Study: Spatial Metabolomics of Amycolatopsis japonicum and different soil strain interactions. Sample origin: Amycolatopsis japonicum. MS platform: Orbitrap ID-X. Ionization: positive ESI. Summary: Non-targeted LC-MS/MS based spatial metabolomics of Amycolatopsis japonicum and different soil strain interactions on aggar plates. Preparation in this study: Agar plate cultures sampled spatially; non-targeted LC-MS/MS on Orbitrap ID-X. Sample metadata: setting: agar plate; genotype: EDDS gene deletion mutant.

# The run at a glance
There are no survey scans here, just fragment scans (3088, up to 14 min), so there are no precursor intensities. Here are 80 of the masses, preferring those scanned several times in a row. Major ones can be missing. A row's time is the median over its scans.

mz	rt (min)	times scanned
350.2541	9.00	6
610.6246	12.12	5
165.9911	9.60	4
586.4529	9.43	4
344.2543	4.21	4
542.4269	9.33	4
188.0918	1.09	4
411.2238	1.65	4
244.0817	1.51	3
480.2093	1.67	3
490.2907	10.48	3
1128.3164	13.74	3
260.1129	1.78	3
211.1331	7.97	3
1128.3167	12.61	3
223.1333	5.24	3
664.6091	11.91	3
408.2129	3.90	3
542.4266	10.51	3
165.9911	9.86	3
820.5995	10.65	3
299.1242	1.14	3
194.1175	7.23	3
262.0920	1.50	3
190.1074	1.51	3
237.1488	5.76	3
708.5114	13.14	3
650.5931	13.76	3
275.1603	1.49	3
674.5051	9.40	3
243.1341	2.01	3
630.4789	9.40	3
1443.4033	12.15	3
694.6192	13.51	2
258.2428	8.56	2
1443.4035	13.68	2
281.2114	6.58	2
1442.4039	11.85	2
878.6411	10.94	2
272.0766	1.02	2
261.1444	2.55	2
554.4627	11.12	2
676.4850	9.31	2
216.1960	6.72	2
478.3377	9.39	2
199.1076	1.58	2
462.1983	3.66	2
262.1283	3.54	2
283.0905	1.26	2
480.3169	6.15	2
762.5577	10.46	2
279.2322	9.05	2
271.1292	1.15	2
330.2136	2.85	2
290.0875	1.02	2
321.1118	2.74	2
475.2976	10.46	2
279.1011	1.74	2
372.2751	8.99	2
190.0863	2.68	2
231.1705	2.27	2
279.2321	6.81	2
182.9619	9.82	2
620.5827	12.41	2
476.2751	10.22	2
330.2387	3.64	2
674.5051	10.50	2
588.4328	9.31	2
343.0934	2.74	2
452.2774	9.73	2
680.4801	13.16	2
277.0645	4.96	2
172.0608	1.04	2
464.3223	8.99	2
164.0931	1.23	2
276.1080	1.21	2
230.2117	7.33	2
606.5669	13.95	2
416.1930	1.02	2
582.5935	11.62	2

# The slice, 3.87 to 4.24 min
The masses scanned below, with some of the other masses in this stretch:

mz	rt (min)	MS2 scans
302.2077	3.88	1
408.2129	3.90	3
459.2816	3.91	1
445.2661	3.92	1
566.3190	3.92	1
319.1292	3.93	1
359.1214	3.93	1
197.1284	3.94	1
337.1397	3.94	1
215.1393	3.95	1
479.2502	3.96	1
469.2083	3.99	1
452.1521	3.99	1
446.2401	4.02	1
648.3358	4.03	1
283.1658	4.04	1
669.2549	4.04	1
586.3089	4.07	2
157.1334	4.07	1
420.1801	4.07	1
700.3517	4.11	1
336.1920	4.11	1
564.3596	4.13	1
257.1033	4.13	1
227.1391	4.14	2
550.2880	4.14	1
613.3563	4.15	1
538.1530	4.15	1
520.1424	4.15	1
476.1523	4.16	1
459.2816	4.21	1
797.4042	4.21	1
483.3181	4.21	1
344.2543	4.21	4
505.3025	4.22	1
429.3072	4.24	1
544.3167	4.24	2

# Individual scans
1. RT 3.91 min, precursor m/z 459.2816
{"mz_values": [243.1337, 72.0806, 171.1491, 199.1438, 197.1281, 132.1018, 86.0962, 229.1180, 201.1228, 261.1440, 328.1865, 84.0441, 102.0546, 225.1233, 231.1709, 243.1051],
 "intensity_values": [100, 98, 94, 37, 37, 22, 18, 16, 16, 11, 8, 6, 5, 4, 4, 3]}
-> Peaks explained: 243.1337 C11H19N2O4+, 199.1438 C10H19N2O2+, 197.1281 C10H17N2O2+, 171.1491 C9H19N2O+, 132.1018 C6H14NO2+, 72.0806 C4H10N+. Likely formula C21H38N4O7 ([M+H]+, ion C21H39N4O7+).
Chance of each structure for C21H38N4O7 [M+H]+:
  CC(C)CC(NC(=O)C(CCC(=O)O)NC(=O)C(NC(=O)C(N)C(C)C)C(C)C)C(=O)O (in silico): 0.13
  CCC(C)C(NC(=O)C(CCC(=O)O)NC(=O)C(NC(=O)C(N)C(C)C)C(C)C)C(=O)O (in silico): 0.03
  something else: 0.84

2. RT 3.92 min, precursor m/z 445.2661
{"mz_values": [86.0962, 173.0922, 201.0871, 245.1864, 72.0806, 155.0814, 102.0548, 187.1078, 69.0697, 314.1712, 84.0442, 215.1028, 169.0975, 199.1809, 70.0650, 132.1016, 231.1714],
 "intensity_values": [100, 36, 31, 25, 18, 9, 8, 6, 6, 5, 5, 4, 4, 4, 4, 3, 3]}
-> Assigned ions: 245.1864 C12H25N2O3+, 201.0871 C8H13N2O4+, 173.0922 C7H13N2O3+, 86.0962 C5H12N+. Likely formula C20H36N4O7 ([M+H]+, ion C20H37N4O7+). Likely class: Polypeptides.

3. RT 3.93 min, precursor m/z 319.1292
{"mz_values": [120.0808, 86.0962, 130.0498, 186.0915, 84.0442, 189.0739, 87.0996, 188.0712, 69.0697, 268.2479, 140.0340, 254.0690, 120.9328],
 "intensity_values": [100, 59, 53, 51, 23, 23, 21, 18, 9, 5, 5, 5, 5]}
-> Composition C16H19N2O5+; not identified further. Likely class: Carboxylic acids and derivatives.
Chance of each structure:
  CC(=O)NC(CCC(=O)NC(Cc1ccccc1)C(=O)O)C(=O)O as [M+H-H2O]+ (in silico): 0.13
  CC(=O)NC(Cc1ccccc1)C(=O)NC(CCC(=O)O)C(=O)O as [M+H-H2O]+: 0.07
  CC(=O)NC(Cc1ccccc1)C(=O)N1C(=O)CCC1C(=O)O as [M+H]+ (in silico): 0.04
  something else: 0.76

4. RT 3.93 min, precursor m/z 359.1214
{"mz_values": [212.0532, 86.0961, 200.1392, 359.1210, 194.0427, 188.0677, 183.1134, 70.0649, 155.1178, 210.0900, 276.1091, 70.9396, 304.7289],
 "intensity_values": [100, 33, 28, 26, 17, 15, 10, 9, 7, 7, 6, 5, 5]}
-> Likely formula C16H20N2O6 ([M+Na]+, ion C16H20N2NaO6+). Likely class: Carboxylic acids and derivatives. This ion alone may not settle the call.

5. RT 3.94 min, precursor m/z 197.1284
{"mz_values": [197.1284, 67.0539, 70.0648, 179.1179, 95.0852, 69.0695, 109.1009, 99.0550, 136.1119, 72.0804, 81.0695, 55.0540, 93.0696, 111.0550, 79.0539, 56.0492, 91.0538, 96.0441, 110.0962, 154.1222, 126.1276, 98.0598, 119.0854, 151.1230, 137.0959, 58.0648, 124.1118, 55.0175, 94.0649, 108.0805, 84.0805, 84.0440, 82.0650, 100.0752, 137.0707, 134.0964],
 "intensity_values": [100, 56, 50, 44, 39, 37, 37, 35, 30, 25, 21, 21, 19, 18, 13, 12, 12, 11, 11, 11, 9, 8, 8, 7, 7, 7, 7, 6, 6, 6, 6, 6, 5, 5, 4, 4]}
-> Assigned ions: 179.1179 C10H15N2O+, 109.1009 C8H13+, 95.0852 C7H11+, 70.0648 C4H8N+, 69.0695 C5H9+, 67.0539 C5H7+. Composition C10H17N2O2+; not identified further.

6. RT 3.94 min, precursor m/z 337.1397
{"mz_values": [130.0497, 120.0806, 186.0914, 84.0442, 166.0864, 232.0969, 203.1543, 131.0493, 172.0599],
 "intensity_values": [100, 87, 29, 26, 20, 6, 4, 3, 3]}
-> Appears at about the same time as scan 4, and together they fit one molecule, C16H20N2O6, as [M+Na]+ there and [M+H]+ here. The ion is then C16H21N2O6+.
Chance of each structure for C16H20N2O6 [M+H]+:
  CC(=O)NC(CCC(=O)NC(Cc1ccccc1)C(=O)O)C(=O)O (in silico): 0.19
  something else: 0.81

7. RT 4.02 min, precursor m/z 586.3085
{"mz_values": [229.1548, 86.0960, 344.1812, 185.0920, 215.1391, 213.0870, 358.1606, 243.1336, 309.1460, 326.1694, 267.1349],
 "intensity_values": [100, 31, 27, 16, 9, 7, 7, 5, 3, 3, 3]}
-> Assigned product ions: 344.1812 C15H26N3O6+, 229.1548 C11H21N2O3+, 215.1391 C10H19N2O3+, 213.0870 C9H13N2O4+, 185.0920 C8H13N2O3+, 86.0960 C5H12N+. Likely formula C26H43N5O10 ([M+H]+, ion C26H44N5O10+). Likely class: Polypeptides.

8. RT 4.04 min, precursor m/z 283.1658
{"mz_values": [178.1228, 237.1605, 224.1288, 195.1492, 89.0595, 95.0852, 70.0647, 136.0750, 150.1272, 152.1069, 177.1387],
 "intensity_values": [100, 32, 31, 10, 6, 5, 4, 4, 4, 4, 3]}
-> Assigned product ions: 224.1288 C12H18NO3+, 195.1492 C11H19N2O+, 178.1228 C11H16NO+, 95.0852 C7H11+. Likely formula C14H22N2O4 ([M+H]+, ion C14H23N2O4+). Likely class: Carboxylic acids and derivatives.

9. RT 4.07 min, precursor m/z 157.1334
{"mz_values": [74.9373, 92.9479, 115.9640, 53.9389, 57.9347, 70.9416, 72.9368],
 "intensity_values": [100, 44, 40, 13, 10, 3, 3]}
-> Composition C8H17N2O+; not identified further. This scan alone may not settle the call. Much of the strong signal is not assigned to this ion.

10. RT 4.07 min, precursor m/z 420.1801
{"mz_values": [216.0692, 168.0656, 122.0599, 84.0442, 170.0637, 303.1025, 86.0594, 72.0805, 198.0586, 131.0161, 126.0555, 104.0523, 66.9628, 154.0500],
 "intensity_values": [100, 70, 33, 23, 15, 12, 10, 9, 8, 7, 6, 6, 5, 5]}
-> Ranked ion formulas (unconfirmed): C17H30N3O7S+ 0.49. Low-mass fragments fit 168.0656 C8H10NO3+, 122.0599 C7H8NO+, 86.0594 C4H8NO+, 84.0442 C4H6NO+, 72.0805 C4H10N+.

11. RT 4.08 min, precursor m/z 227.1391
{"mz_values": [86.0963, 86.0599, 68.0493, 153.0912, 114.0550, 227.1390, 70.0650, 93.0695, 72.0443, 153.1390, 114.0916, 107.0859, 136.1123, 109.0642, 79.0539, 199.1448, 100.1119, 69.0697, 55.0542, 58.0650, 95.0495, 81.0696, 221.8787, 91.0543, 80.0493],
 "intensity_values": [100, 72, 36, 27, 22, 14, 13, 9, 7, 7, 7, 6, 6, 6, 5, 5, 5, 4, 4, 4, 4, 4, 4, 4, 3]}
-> Assigned product ions: 86.0963 C5H12N+, 86.0599 C4H8NO+. Likely formula C11H18N2O3 ([M+H]+, ion C11H19N2O3+). Likely class: Carboxylic acids and derivatives.
Chance of each structure for C11H18N2O3 [M+H]+:
  CC(C)CC1NC(=O)C2C(O)CCN2C1=O: 0.11
  something else: 0.89

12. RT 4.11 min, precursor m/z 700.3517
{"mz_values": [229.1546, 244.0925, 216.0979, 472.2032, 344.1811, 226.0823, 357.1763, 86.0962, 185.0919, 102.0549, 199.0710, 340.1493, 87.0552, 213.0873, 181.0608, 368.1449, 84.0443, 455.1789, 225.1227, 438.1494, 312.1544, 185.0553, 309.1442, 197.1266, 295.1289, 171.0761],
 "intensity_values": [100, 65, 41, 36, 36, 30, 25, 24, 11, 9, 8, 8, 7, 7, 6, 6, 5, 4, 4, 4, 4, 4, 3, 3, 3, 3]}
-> Low-mass fragments fit 102.0549 C4H8NO2+, 87.0552 C3H7N2O+, 86.0962 C5H12N+.

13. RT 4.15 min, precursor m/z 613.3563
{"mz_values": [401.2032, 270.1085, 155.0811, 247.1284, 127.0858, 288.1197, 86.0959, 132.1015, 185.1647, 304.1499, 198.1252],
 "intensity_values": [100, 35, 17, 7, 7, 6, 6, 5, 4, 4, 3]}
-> Ranked ion formulas (unconfirmed): C28H49N6O9+ 0.39. Low-mass fragments fit 155.0811 C7H11N2O2+, 86.0959 C5H12N+.

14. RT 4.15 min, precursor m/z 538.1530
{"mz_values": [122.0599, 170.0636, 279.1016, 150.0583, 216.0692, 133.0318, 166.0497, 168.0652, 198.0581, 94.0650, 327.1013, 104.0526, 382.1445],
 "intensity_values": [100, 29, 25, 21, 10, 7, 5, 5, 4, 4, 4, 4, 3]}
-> Ranked ion formulas (unconfirmed): C28H28NO8S+ 0.64. Top candidate: [M+H]+ of C28H27NO8S. Under C28H28NO8S+: assigned ions: 279.1016 C18H15O3+, 170.0636 C8H12NOS+, 150.0583 C5H12NO2S+, 122.0599 C7H8NO+.

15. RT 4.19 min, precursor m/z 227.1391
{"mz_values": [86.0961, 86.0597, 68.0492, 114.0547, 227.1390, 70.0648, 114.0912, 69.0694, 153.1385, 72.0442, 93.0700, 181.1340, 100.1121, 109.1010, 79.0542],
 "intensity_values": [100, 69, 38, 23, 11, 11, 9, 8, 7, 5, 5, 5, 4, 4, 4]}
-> Fragment formulas: 86.0961 C5H12N+, 86.0597 C4H8NO+, 68.0492 C4H6N+. C11H18N2O3, [M+H]+: cyclo(L-Leu-L-4-Hyp) or an isomer (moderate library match). N12CC(O)CC1C(=O)NC(CC(C)C)C2=O. Class: Organic acids and derivatives > Carboxylic acids and derivatives.

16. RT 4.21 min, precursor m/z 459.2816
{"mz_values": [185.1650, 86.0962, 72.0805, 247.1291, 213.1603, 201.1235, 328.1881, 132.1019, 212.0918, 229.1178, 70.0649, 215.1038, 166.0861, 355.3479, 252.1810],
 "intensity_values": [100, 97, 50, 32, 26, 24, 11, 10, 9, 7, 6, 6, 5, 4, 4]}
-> Assigned product ions: 247.1291 C10H19N2O5+, 185.1650 C10H21N2O+, 86.0962 C5H12N+, 72.0805 C4H10N+. Likely formula C21H38N4O7 ([M+H]+, ion C21H39N4O7+).

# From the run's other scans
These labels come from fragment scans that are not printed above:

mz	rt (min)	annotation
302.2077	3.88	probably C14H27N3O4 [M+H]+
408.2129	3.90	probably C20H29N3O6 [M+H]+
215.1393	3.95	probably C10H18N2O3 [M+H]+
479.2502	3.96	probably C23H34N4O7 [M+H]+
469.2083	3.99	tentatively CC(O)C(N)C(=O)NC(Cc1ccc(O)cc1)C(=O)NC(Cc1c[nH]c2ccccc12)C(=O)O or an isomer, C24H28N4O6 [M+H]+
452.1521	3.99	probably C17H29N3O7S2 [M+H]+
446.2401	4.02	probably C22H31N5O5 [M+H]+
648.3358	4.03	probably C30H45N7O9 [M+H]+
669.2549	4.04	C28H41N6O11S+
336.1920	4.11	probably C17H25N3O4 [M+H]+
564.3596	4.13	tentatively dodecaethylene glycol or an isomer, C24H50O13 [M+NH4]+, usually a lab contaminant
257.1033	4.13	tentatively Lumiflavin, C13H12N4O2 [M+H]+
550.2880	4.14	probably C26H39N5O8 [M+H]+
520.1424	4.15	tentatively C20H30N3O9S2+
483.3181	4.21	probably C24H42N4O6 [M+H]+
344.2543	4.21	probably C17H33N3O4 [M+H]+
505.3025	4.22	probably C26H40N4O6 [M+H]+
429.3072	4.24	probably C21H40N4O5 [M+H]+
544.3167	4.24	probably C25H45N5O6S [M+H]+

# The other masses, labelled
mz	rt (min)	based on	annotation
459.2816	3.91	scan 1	probably C21H38N4O7 [M+H]+
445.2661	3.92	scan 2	probably C20H36N4O7 [M+H]+
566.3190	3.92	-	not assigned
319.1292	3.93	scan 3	C16H19N2O5+
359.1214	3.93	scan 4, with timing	probably [M+Na]+ of the molecule that gives 337.1397 (C16H20N2O6)
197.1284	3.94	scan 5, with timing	probably [M+H-H2O]+ of the molecule that gives 215.1393 (C10H18N2O3)
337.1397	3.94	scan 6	probably C16H20N2O6 [M+H]+
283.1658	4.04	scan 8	probably C14H22N2O4 [M+H]+
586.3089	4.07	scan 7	probably C26H43N5O10 [M+H]+
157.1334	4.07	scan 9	probably C8H17N2O+ (the spectrum may be mixed)
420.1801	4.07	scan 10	not assigned
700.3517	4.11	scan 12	not assigned
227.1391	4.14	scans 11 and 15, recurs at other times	tentatively cyclo(L-Leu-L-4-Hyp) or an isomer, C11H18N2O3 [M+H]+ (perhaps background, or a peak's tail)
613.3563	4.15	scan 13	not assigned
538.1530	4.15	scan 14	not assigned
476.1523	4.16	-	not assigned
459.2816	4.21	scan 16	probably C21H38N4O7 [M+H]+
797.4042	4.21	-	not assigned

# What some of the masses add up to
- At 3.94 min, 2 masses probably come from one molecule, C16H20N2O6: 337.1397 [M+H]+ and 359.1214 [M+Na]+.
- At 3.95 min, 2 masses probably come from one molecule, C10H18N2O3: 215.1393 [M+H]+ and 197.1284 [M+H-H2O]+.